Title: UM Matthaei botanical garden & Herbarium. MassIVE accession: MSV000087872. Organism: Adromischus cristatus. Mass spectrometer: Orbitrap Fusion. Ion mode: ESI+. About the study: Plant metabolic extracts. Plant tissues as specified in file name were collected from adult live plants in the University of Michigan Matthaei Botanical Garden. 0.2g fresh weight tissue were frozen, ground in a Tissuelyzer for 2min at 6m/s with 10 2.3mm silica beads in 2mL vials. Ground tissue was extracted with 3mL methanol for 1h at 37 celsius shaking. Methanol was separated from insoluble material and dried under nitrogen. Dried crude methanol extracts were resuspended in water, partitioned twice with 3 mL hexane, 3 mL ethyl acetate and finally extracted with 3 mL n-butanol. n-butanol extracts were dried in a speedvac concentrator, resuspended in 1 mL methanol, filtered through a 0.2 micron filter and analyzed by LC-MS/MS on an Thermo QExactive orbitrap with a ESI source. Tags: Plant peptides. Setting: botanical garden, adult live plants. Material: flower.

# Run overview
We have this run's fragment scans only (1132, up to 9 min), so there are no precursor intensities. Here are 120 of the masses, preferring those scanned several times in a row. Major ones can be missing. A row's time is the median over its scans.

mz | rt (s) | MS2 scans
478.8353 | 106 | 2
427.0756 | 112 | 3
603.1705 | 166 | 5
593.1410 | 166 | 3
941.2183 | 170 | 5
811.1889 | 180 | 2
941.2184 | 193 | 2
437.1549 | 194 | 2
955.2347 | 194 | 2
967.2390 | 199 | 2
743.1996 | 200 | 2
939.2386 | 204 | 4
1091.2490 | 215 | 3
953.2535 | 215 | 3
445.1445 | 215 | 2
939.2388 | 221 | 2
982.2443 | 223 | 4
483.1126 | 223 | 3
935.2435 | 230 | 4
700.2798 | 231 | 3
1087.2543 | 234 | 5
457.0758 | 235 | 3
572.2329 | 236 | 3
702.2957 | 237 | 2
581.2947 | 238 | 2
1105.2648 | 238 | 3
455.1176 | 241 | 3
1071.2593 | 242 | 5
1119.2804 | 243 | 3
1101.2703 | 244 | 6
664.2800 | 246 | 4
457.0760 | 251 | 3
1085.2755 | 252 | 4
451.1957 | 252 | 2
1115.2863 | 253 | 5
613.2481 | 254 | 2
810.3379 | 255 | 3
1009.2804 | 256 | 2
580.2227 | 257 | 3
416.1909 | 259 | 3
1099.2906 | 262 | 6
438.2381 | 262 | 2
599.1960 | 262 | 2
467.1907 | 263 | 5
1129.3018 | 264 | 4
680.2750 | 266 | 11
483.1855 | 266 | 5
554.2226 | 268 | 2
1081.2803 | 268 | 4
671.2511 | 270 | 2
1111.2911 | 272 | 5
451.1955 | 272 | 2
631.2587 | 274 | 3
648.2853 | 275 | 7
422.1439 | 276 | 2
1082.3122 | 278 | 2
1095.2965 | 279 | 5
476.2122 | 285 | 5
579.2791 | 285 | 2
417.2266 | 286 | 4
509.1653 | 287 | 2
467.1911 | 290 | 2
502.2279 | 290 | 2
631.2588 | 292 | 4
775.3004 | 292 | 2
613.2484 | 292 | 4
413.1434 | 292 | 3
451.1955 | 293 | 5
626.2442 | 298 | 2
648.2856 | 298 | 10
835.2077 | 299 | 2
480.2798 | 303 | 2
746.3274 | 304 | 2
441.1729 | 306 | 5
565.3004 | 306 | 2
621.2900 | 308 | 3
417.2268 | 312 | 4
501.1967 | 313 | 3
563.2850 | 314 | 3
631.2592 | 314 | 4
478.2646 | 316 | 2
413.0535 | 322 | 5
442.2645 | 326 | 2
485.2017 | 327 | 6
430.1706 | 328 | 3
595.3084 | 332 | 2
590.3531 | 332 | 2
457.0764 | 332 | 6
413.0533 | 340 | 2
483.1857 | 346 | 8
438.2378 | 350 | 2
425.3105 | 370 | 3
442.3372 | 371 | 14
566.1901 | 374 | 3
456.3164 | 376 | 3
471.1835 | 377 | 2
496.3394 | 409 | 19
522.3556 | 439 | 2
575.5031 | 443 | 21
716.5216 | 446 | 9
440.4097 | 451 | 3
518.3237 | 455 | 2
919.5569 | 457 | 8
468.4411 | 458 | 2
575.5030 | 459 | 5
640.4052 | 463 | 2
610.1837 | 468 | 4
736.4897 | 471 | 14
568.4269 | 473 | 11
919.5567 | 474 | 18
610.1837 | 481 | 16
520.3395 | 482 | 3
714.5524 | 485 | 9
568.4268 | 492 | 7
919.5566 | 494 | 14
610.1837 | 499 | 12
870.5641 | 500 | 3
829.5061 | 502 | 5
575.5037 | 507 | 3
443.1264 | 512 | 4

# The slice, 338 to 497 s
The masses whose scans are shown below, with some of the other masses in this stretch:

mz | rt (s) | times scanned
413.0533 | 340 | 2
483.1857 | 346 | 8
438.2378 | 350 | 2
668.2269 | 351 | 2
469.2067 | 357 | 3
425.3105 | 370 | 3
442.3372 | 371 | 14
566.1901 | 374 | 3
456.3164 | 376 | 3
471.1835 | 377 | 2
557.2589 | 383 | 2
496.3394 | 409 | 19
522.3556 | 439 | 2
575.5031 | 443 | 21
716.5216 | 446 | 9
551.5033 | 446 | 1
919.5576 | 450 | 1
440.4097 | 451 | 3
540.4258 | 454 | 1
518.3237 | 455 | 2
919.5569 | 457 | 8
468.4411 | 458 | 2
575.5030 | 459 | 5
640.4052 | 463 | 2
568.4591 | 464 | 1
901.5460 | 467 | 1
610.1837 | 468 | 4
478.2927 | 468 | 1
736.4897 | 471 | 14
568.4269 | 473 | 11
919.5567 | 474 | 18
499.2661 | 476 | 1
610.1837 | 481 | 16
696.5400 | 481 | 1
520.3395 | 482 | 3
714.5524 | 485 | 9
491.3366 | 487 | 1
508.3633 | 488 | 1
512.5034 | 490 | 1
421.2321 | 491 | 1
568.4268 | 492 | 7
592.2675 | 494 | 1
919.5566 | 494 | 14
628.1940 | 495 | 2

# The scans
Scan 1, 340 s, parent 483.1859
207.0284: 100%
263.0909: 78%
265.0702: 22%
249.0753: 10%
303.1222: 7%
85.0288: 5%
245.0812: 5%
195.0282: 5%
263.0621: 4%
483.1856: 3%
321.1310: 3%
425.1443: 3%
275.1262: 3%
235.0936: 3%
Best ion formula, uncertain: C23H31O11+.
Peak formulas, by exact mass: m/z 483.1856 C23H31O11+ precursor; m/z 303.1222 C17H19O5+ (loss of C6H12O6); m/z 265.0702 C13H13O6+; m/z 263.0909 C14H15O5+; m/z 249.0753 C13H13O5+; m/z 245.0812 C14H13O4+; m/z 207.0284 C10H7O5+; m/z 195.0282 C9H7O5+; m/z 85.0288 C4H5O2+

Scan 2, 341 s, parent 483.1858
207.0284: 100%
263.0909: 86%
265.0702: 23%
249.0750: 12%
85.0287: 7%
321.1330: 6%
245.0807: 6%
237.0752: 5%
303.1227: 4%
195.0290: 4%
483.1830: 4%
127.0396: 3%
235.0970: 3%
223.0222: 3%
Best ion formula, uncertain: C23H31O11+.
Peak formulas, by exact mass: m/z 483.1830 C23H31O11+ precursor; m/z 321.1330 C17H21O6+ (loss of C6H10O5); m/z 303.1227 C17H19O5+ (loss of C6H12O6); m/z 265.0702 C13H13O6+; m/z 263.0909 C14H15O5+; m/z 249.0750 C13H13O5+; m/z 245.0807 C14H13O4+; m/z 237.0752 C12H13O5+; m/z 207.0284 C10H7O5+; m/z 195.0290 C9H7O5+; m/z 85.0287 C4H5O2+

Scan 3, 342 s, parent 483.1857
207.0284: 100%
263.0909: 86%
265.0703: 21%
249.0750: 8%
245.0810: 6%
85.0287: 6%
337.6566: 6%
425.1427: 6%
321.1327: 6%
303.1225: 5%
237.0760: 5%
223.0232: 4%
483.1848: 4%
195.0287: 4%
Best ion formula, uncertain: C23H31O11+. A better scan would help confirm this.
Peak formulas, by exact mass: m/z 483.1848 C23H31O11+ precursor; m/z 321.1327 C17H21O6+ (loss of C6H10O5); m/z 303.1225 C17H19O5+ (loss of C6H12O6); m/z 265.0703 C13H13O6+; m/z 263.0909 C14H15O5+; m/z 249.0750 C13H13O5+; m/z 245.0810 C14H13O4+; m/z 237.0760 C12H13O5+; m/z 207.0284 C10H7O5+; m/z 85.0287 C4H5O2+

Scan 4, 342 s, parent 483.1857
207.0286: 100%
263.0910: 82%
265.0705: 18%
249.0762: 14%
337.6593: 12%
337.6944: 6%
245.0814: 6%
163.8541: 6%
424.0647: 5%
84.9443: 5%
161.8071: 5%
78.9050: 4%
Best ion formula, uncertain: C23H31O11+. A better scan would help confirm this.
Peak formulas, by exact mass: m/z 265.0705 C13H13O6+; m/z 263.0910 C14H15O5+; m/z 249.0762 C13H13O5+; m/z 245.0814 C14H13O4+; m/z 207.0286 C10H7O5+

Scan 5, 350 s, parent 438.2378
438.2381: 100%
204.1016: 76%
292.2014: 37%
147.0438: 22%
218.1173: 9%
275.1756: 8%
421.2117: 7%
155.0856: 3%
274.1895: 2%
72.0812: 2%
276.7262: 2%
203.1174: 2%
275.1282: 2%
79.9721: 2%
The ion is C25H32N3O4+.
Peak formulas, by exact mass: m/z 438.2381 C25H32N3O4+ precursor; m/z 421.2117 C25H29N2O4+ (loss of NH3); m/z 292.2014 C16H26N3O2+ (loss of C9H6O2); m/z 275.1756 C16H23N2O2+ (loss of C9H9NO2); m/z 218.1173 C13H16NO2+; m/z 204.1016 C12H14NO2+; m/z 155.0856 C12H11+; m/z 147.0438 C9H7O2+

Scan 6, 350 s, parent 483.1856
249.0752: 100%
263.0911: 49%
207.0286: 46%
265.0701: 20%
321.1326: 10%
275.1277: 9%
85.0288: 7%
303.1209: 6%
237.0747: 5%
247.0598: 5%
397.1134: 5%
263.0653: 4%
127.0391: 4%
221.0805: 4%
Best ion formula, uncertain: C23H31O11+.
Peak formulas, by exact mass: m/z 397.1134 C18H21O10+ (loss of C5H10O); m/z 321.1326 C17H21O6+ (loss of C6H10O5); m/z 275.1277 C16H19O4+; m/z 265.0701 C13H13O6+; m/z 263.0911 C14H15O5+; m/z 249.0752 C13H13O5+; m/z 247.0598 C13H11O5+; m/z 207.0286 C10H7O5+; m/z 85.0288 C4H5O2+

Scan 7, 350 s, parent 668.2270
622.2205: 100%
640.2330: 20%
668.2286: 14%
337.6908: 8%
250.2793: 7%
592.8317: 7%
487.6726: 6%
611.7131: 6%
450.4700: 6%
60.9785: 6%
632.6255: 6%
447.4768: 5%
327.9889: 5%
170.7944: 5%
Neutral losses: CO to 640.2330. Tentative formulas, best first: C33H38N3O10S+ 0.08.

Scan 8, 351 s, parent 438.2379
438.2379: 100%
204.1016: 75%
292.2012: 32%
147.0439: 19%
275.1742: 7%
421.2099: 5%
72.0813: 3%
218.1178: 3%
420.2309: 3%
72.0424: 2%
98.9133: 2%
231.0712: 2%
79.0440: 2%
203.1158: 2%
Likely Dicoumaroyl Spermidine, O=C(C=Cc1ccc(O)cc1)NCCCCNCCCNC(=O)C=Cc1ccc(O)cc1 (C25H31N3O4, [M+H]+).
Possible structures for C25H31N3O4 [M+H]+ (probability): Dicoumaroyl Spermidine, O=C(C=Cc1ccc(O)cc1)NCCCCNCCCNC(=O)C=Cc1ccc(O)cc1 0.74; O=C1CC(c2ccc(O)cc2)NCCCN(C(=O)C=Cc2ccc(O)cc2)CCCCN1 0.07; other 0.19
Peak formulas, by exact mass: m/z 438.2379 C25H32N3O4+ precursor; m/z 292.2012 C16H26N3O2+ (loss of C9H6O2); m/z 204.1016 C12H14NO2+ from *CCCNC(=O)C=Cc1ccc(O)cc1; m/z 147.0439 C9H7O2+ coumaroyl acylium; m/z 72.0813 C4H10N+

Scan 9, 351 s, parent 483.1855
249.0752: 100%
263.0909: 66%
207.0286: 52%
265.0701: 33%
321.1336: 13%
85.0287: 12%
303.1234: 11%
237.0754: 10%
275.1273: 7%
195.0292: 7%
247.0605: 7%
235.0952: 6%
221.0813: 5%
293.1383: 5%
Best ion formula, uncertain: C23H31O11+.
Peak formulas, by exact mass: m/z 321.1336 C17H21O6+ (loss of C6H10O5); m/z 303.1234 C17H19O5+ (loss of C6H12O6); m/z 293.1383 C16H21O5+ (loss of C7H10O6); m/z 275.1273 C16H19O4+; m/z 265.0701 C13H13O6+; m/z 263.0909 C14H15O5+; m/z 249.0752 C13H13O5+; m/z 247.0605 C13H11O5+; m/z 237.0754 C12H13O5+; m/z 221.0813 C12H13O4+; m/z 207.0286 C10H7O5+; m/z 195.0292 C9H7O5+; m/z 85.0287 C4H5O2+

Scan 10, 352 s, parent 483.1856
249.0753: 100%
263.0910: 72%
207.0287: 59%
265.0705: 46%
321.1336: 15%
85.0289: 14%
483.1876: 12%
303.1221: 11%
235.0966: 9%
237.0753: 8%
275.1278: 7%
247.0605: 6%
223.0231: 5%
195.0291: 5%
Best ion formula, uncertain: C23H31O11+.
Peak formulas, by exact mass: m/z 483.1876 C23H31O11+ precursor; m/z 321.1336 C17H21O6+ (loss of C6H10O5); m/z 303.1221 C17H19O5+ (loss of C6H12O6); m/z 275.1278 C16H19O4+; m/z 265.0705 C13H13O6+; m/z 263.0910 C14H15O5+; m/z 249.0753 C13H13O5+; m/z 247.0605 C13H11O5+; m/z 237.0753 C12H13O5+; m/z 235.0966 C13H15O4+; m/z 223.0231 C10H7O6+; m/z 207.0287 C10H7O5+; m/z 195.0291 C9H7O5+; m/z 85.0289 C4H5O2+

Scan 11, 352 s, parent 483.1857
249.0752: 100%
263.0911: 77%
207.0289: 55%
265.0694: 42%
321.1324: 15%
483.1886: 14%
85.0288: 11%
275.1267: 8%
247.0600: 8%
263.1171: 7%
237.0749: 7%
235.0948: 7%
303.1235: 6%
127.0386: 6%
Best ion formula, uncertain: C23H31O11+.
Peak formulas, by exact mass: m/z 483.1886 C23H31O11+ precursor; m/z 321.1324 C17H21O6+ (loss of C6H10O5); m/z 303.1235 C17H19O5+ (loss of C6H12O6); m/z 263.0911 C14H15O5+; m/z 249.0752 C13H13O5+; m/z 247.0600 C13H11O5+; m/z 237.0749 C12H13O5+; m/z 207.0289 C10H7O5+; m/z 127.0386 C6H7O3+; m/z 85.0288 C4H5O2+

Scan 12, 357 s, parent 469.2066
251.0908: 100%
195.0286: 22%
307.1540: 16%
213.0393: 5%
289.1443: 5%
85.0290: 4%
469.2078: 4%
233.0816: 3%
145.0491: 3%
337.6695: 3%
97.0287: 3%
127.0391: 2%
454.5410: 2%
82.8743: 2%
Best ion formula, uncertain: C23H33O10+.
Peak formulas, by exact mass: m/z 469.2078 C23H33O10+ precursor; m/z 307.1540 C17H23O5+ (loss of C6H10O5); m/z 289.1443 C17H21O4+ (loss of C6H12O6); m/z 251.0908 C13H15O5+; m/z 213.0393 C9H9O6+; m/z 195.0286 C9H7O5+; m/z 85.0290 C4H5O2+

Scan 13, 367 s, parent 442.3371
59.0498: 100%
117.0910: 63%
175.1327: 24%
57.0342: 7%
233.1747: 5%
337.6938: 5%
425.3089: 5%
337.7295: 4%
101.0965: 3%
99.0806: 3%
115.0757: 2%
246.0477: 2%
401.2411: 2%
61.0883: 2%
Likely PPG (7), CC(O)COC(C)COC(C)COC(C)COC(C)COC(C)COC(C)CO (C21H44O8, [M+NH4]+).
Possible structures for C21H44O8 [M+NH4]+ (probability): PPG (7), CC(O)COC(C)COC(C)COC(C)COC(C)COC(C)COC(C)CO 0.86; CC(O)COCC(C)OCC(C)OCC(C)OCC(C)OCC(C)OCC(C)O 0.03; other 0.11
Peak formulas, by exact mass: m/z 233.1747 C12H25O4+; m/z 175.1327 C9H19O3+; m/z 117.0910 C6H13O2+; m/z 59.0498 C3H7O+; m/z 57.0342 C3H5O+

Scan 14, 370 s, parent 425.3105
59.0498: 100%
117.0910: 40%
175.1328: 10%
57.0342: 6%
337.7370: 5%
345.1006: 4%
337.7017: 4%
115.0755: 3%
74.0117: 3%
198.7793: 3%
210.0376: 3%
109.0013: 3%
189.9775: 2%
Appears at about the same time as scan 13, and together they fit one molecule, C21H44O8, as [M+NH4]+ there and [M+H]+ here. PPG (7), C21H44O8, [M+H]+, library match (level 2). SMILES CC(O)COC(C)COC(C)COC(C)COC(C)COC(C)COC(C)CO.
Peak formulas, by exact mass: m/z 175.1328 C9H19O3+; m/z 117.0910 C6H13O2+; m/z 115.0755 C6H11O2+; m/z 59.0498 C3H7O+; m/z 57.0342 C3H5O+

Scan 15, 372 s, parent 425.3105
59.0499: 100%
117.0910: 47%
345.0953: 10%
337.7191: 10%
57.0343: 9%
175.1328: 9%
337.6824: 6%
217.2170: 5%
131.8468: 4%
Comes out with scan 13, and together they fit one molecule, C21H44O8, as [M+NH4]+ there and [M+H]+ here. PPG (7), CC(O)COC(C)COC(C)COC(C)COC(C)COC(C)COC(C)CO; C21H44O8, [M+H]+. No standard was run. Class: Organooxygen compounds.
Possible structures for C21H44O8 [M+H]+ (probability): PPG (7), CC(O)COC(C)COC(C)COC(C)COC(C)COC(C)COC(C)CO 0.95; other 0.05
Peak formulas, by exact mass: m/z 217.2170 C13H29O2+; m/z 175.1328 C9H19O3+; m/z 117.0910 C6H13O2+; m/z 59.0499 C3H7O+; m/z 57.0343 C3H5O+

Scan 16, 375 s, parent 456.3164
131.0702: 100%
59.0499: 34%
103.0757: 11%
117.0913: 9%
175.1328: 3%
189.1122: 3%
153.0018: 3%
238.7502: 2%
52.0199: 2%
Ion C21H46NO9+, likely [M+NH4]+ of C21H42O9; structure open.
Possible structures for C21H42O9 [M+NH4]+ (probability): CC(O)COC(C)COC(C)COC(C)COC(C)COC(C)COC(C)C(=O)O (in silico) 0.15; CC(O)COC(C)COC(C)COC(C)COC(C)COC(C)COCCC(=O)O 0.05; other 0.80
Peak formulas, by exact mass: m/z 131.0702 C6H11O3+; m/z 117.0913 C6H13O2+; m/z 103.0757 C5H11O2+; m/z 59.0499 C3H7O+

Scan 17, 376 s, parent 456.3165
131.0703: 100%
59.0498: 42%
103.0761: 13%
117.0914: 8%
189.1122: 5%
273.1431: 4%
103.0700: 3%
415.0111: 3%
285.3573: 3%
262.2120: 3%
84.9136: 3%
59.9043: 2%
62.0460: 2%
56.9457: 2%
Ion C21H46NO9+, likely [M+NH4]+ of C21H42O9; structure open. Class: Organooxygen compounds.
Possible structures for C21H42O9 [M+NH4]+ (probability): CC(O)COC(C)COC(C)COC(C)COC(C)COC(C)COC(C)C(=O)O (in silico) 0.15; CC(O)COC(C)COC(C)COC(C)COC(C)COC(C)COCCC(=O)O 0.05; other 0.80
Peak formulas, by exact mass: m/z 189.1122 C9H17O4+; m/z 131.0703 C6H11O3+; m/z 117.0914 C6H13O2+; m/z 103.0761 C5H11O2+; m/z 59.0498 C3H7O+

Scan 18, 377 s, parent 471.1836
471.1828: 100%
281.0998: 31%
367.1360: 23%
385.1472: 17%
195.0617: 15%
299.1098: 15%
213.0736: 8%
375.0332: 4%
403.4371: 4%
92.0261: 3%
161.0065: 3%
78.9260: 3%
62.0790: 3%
Likely CC(O)CC(=O)OC(C)CC(=O)OC(C)CC(=O)OC(C)CC(=O)OC(C)CC(=O)O (C20H32O11, [M+Na]+). Class: Carboxylic acids and derivatives.
Possible structures for C20H32O11 [M+Na]+ (probability): CC(O)CC(=O)OC(C)CC(=O)OC(C)CC(=O)OC(C)CC(=O)OC(C)CC(=O)O 0.77; other 0.23
Peak formulas, by exact mass: m/z 471.1828 C20H32NaO11+ precursor; m/z 385.1472 C16H26NaO9+ (loss of C4H6O2); m/z 367.1360 C16H24NaO8+ (loss of C4H8O3); m/z 299.1098 C12H20NaO7+ (loss of C8H12O4); m/z 281.0998 C12H18NaO6+ (loss of C8H14O5); m/z 213.0736 C8H14NaO5+; m/z 161.0065 C3H6NaO6+; m/z 92.0261 C6H4O+•

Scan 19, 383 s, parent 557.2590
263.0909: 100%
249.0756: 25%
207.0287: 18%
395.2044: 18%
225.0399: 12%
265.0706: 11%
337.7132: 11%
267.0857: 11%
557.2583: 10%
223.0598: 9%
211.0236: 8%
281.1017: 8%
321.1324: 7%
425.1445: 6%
Best ion formula, uncertain: C27H41O12+. This ion alone may not settle the call.
Peak formulas, by exact mass: m/z 557.2583 C27H41O12+ precursor; m/z 425.1445 C20H25O10+ (loss of C7H16O2); m/z 321.1324 C17H21O6+; m/z 281.1017 C14H17O6+; m/z 267.0857 C13H15O6+; m/z 265.0706 C13H13O6+; m/z 263.0909 C14H15O5+; m/z 249.0756 C13H13O5+; m/z 225.0399 C10H9O6+; m/z 223.0598 C11H11O5+; m/z 211.0236 C9H7O6+; m/z 207.0287 C10H7O5+

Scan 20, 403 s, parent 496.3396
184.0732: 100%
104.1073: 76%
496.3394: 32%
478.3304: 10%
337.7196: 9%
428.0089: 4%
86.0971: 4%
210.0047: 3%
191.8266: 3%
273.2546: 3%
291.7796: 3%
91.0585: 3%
Lipid: LPC 16:0 (C24H50NO7P, [M+H]+).
Peak formulas, by exact mass: m/z 496.3394 C24H51NO7P+ precursor; m/z 478.3304 C24H49NO6P+ (loss of H2O); m/z 184.0732 C5H15NO4P+; m/z 104.1073 C5H14NO+

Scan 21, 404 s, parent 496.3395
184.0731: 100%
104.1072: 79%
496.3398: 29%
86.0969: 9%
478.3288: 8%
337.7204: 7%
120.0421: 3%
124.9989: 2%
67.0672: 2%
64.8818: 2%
lysophosphatidylcholine; LPC 16:0; C24H50NO7P; [M+H]+.
Peak formulas, by exact mass: m/z 496.3398 C24H51NO7P+ precursor; m/z 478.3288 C24H49NO6P+ (loss of H2O); m/z 184.0731 C5H15NO4P+; m/z 104.1072 C5H14NO+; m/z 86.0969 C5H12N+

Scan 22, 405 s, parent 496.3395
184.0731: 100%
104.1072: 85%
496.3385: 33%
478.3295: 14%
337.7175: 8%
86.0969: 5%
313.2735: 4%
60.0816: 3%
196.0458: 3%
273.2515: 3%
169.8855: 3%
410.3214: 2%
Fragments are those of a lysophosphatidylcholine. Mass fits LPC 16:0, C24H50NO7P, as [M+H]+. Branching and the place of the chain on the backbone are not determined.
Peak formulas, by exact mass: m/z 496.3385 C24H51NO7P+ precursor; m/z 478.3295 C24H49NO6P+ (loss of H2O); m/z 313.2735 C19H37O3+ (loss of C5H14NO4P); m/z 184.0731 C5H15NO4P+; m/z 104.1072 C5H14NO+; m/z 86.0969 C5H12N+

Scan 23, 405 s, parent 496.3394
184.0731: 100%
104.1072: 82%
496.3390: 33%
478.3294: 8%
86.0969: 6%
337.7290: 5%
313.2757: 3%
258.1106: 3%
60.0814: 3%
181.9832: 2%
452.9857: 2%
Lipid: LPC 16:0 (C24H50NO7P, [M+H]+).
Peak formulas, by exact mass: m/z 496.3390 C24H51NO7P+ precursor; m/z 478.3294 C24H49NO6P+ (loss of H2O); m/z 184.0731 C5H15NO4P+; m/z 104.1072 C5H14NO+; m/z 86.0969 C5H12N+

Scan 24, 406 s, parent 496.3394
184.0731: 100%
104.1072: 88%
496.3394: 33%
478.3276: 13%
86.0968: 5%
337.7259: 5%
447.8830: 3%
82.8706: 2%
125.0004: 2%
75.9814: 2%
[M+H]+ of LPC 16:0, C24H50NO7P (rule-based lipid annotation).
Peak formulas, by exact mass: m/z 496.3394 C24H51NO7P+ precursor; m/z 184.0731 C5H15NO4P+; m/z 104.1072 C5H14NO+; m/z 86.0968 C5H12N+

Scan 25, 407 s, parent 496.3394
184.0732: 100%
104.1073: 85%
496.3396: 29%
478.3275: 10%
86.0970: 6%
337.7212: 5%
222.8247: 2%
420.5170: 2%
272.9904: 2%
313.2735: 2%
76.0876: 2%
lysophosphatidylcholine; LPC 16:0; C24H50NO7P; [M+H]+.
Peak formulas, by exact mass: m/z 496.3396 C24H51NO7P+ precursor; m/z 184.0732 C5H15NO4P+; m/z 104.1073 C5H14NO+; m/z 86.0970 C5H12N+

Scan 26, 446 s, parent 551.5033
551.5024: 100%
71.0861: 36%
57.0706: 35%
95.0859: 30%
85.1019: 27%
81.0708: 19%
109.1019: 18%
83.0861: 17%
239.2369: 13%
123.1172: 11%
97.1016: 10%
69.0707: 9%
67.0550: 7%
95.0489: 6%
Best ion formula, uncertain: C35H67O4+.
Peak formulas, by exact mass: m/z 551.5024 C35H67O4+ precursor; m/z 239.2369 C16H31O+; m/z 123.1172 C9H15+; m/z 109.1019 C8H13+; m/z 97.1016 C7H13+; m/z 95.0859 C7H11+; m/z 95.0489 C6H7O+; m/z 85.1019 C6H13+; m/z 83.0861 C6H11+; m/z 81.0708 C6H9+; m/z 71.0861 C5H11+; m/z 69.0707 C5H9+; m/z 67.0550 C5H7+; m/z 57.0706 C4H9+

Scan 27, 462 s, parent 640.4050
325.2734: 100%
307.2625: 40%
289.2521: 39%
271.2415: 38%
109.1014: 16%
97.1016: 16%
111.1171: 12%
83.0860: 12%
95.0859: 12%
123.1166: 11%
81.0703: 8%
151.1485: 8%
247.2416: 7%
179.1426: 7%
Tentative formulas, best first: C34H58NO10+ 0.80. Assuming C34H58NO10+: assigned ions: 325.2734 C20H37O3+, 307.2625 C20H35O2+, 289.2521 C20H33O+, 271.2415 C20H31+, 247.2416 C18H31+, 179.1426 C12H19O+, 151.1485 C11H19+, 123.1166 C9H15+, 111.1171 C8H15+, 109.1014 C8H13+, 97.1016 C7H13+, 95.0859 C7H11+, 83.0860 C6H11+, 81.0703 C6H9+.

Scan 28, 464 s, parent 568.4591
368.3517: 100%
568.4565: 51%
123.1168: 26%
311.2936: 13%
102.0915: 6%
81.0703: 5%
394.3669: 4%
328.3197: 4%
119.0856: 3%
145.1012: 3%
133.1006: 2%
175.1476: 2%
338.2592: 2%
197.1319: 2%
Small ions: 123.1168 C9H15+, 102.0915 C5H12NO+.

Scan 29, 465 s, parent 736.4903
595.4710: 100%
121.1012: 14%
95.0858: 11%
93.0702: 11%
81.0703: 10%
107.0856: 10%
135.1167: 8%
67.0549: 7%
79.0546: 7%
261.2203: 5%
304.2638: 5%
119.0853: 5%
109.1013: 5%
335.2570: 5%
phosphatidylethanolamine; PE 36:6; C41H70NO8P; [M+H]+.
Peak formulas, by exact mass: m/z 595.4710 C39H63O4+ (loss of C2H8NO4P); m/z 304.2638 C20H34NO+; m/z 261.2203 C18H29O+; m/z 135.1167 C10H15+; m/z 121.1012 C9H13+; m/z 119.0853 C9H11+; m/z 109.1013 C8H13+; m/z 107.0856 C8H11+; m/z 95.0858 C7H11+; m/z 93.0702 C7H9+; m/z 81.0703 C6H9+; m/z 79.0546 C6H7+; m/z 67.0549 C5H7+

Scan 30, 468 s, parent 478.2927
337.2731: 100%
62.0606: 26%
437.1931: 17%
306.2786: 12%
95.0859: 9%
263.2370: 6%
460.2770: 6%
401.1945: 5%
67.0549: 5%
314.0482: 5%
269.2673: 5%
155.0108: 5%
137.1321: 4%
Lipid: LPE 18:2 (C23H44NO7P, [M+H]+).
Peak formulas, by exact mass: m/z 337.2731 C21H37O3+ (loss of C2H8NO4P); m/z 306.2786 C20H36NO+ (loss of C3H9O6P); m/z 263.2370 C18H31O+; m/z 155.0108 C3H8O5P+; m/z 137.1321 C10H17+; m/z 95.0859 C7H11+; m/z 67.0549 C5H7+; m/z 62.0606 C2H8NO+

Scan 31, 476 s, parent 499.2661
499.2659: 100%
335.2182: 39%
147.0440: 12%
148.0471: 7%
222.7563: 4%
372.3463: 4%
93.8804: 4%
Best ion formula, uncertain: C27H40NaO7+.

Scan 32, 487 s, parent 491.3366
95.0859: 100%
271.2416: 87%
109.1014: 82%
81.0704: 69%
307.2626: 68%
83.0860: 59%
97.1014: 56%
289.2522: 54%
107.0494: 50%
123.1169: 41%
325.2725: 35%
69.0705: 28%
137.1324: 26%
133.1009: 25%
Best ion formula, uncertain: C29H47O6+.
Peak formulas, by exact mass: m/z 307.2626 C20H35O2+ (loss of C9H12O4); m/z 289.2522 C20H33O+; m/z 271.2416 C20H31+; m/z 137.1324 C10H17+; m/z 133.1009 C10H13+; m/z 123.1169 C9H15+; m/z 109.1014 C8H13+; m/z 107.0494 C7H7O+; m/z 97.1014 C7H13+; m/z 95.0859 C7H11+; m/z 83.0860 C6H11+; m/z 81.0704 C6H9+; m/z 69.0705 C5H9+

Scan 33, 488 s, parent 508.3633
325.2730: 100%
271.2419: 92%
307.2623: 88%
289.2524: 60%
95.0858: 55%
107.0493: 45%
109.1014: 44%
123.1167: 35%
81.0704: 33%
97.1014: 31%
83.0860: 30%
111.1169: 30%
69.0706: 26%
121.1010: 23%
Tentative formulas, best first: C29H50NO6+ 0.82. Assuming C29H50NO6+: assigned product ions: 325.2730 C20H37O3+, 307.2623 C20H35O2+, 289.2524 C20H33O+, 271.2419 C20H31+, 123.1167 C9H15+, 121.1010 C9H13+, 111.1169 C8H15+, 109.1014 C8H13+, 107.0493 C7H7O+, 97.1014 C7H13+, 95.0858 C7H11+, 83.0860 C6H11+, 81.0704 C6H9+, 69.0706 C5H9+.

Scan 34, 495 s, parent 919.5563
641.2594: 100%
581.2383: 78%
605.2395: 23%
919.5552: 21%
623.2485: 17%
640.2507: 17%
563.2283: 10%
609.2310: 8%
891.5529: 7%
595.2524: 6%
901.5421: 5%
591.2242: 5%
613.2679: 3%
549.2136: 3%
Ion C55H75N4O8+, likely [M+H]+ of C55H74N4O8; structure open. Class: Tetrapyrroles and derivatives.
Possible structures for C55H74N4O8 [M+H]+ (probability): CCC1=C(C=O)c2cc3[nH]c(cc4nc(c5c6[nH]c(cc1n2)c(C)c6C(=O)C5C(=O)OC)C(CCC(=O)OCC=C(C)CCCC(C)CCCC(C)CCCC(C)C)C4C)c(C)c3C(O)CO (in silico) 0.12; CCC1=C(C)C2=CC3=NC(=C(C)C3=C(C)O)C=C3NC(=C4C5=NC(=CC1=N2)C(C)=C5C(=O)OC4(O)C(=O)OC)C(CCC(=O)OCC=C(C)CCCC(C)CCCC(C)CCCC(C)C)C3C 0.06; other 0.82
Peak formulas, by exact mass: m/z 919.5552 C55H75N4O8+ precursor; m/z 641.2594 C35H37N4O8+; m/z 623.2485 C35H35N4O7+; m/z 605.2395 C35H33N4O6+; m/z 591.2242 C34H31N4O6+; m/z 581.2383 C33H33N4O6+; m/z 563.2283 C33H31N4O5+

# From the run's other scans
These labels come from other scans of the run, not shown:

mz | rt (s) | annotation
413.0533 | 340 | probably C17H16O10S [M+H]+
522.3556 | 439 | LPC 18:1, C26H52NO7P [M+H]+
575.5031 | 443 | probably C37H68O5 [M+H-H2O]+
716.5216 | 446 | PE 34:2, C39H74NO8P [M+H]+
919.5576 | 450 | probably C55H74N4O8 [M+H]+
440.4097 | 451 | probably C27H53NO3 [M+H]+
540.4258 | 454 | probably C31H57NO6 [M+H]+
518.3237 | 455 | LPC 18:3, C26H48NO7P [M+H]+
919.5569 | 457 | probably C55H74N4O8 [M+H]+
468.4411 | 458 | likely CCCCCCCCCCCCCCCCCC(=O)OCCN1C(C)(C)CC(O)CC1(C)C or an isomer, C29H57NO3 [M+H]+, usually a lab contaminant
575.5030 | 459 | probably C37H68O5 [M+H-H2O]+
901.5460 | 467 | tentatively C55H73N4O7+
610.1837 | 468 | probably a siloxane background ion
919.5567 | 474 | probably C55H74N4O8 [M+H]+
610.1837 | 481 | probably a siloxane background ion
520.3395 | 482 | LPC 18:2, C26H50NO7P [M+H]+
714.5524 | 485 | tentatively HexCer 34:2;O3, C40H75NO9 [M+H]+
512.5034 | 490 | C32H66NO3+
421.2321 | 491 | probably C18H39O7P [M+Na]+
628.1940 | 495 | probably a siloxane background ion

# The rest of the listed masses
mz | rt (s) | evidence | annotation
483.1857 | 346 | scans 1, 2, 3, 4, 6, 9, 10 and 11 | tentatively C23H31O11+
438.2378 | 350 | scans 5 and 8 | likely Dicoumaroyl Spermidine, C25H31N3O4 [M+H]+
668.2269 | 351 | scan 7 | unknown
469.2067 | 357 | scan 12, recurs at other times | tentatively C23H33O10+ (perhaps background, or a peak's tail)
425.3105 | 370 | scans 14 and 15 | putatively PPG (7), C21H44O8 [M+H]+, usually a lab contaminant
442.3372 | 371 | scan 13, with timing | probably [M+NH4]+ of the molecule that gives 425.3105 (putatively PPG (7)), usually a lab contaminant
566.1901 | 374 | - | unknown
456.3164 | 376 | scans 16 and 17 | probably C21H42O9 [M+NH4]+
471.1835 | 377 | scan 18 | likely CC(O)CC(=O)OC(C)CC(=O)OC(C)CC(=O)OC(C)CC(=O)OC(C)CC(=O)O, C20H32O11 [M+Na]+
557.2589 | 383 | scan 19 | tentatively C27H41O12+
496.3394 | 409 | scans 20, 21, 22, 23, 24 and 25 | LPC 16:0, C24H50NO7P [M+H]+
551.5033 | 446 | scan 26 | tentatively C35H67O4+
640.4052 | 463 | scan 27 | unknown
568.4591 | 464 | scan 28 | unknown
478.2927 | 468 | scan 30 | LPE 18:2, C23H44NO7P [M+H]+
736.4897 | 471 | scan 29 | PE 36:6, C41H70NO8P [M+H]+
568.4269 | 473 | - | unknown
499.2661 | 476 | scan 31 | tentatively C27H40NaO7+
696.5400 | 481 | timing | probably [M+H-H2O]+ of the molecule that gives 714.5524 (tentatively HexCer 34:2;O3)
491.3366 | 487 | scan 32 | tentatively C29H47O6+
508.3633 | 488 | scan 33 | unknown
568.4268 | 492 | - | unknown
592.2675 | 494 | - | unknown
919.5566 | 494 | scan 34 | probably C55H74N4O8 [M+H]+

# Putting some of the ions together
- At 370 s, 2 masses probably come from one molecule, putatively PPG (7) (C21H44O8), usually a lab contaminant: 425.3105 [M+H]+ and 442.3372 [M+NH4]+.
- At 485 s, 2 masses probably come from one molecule, tentatively HexCer 34:2;O3 (C40H75NO9): 714.5524 [M+H]+ and 696.5400 [M+H-H2O]+.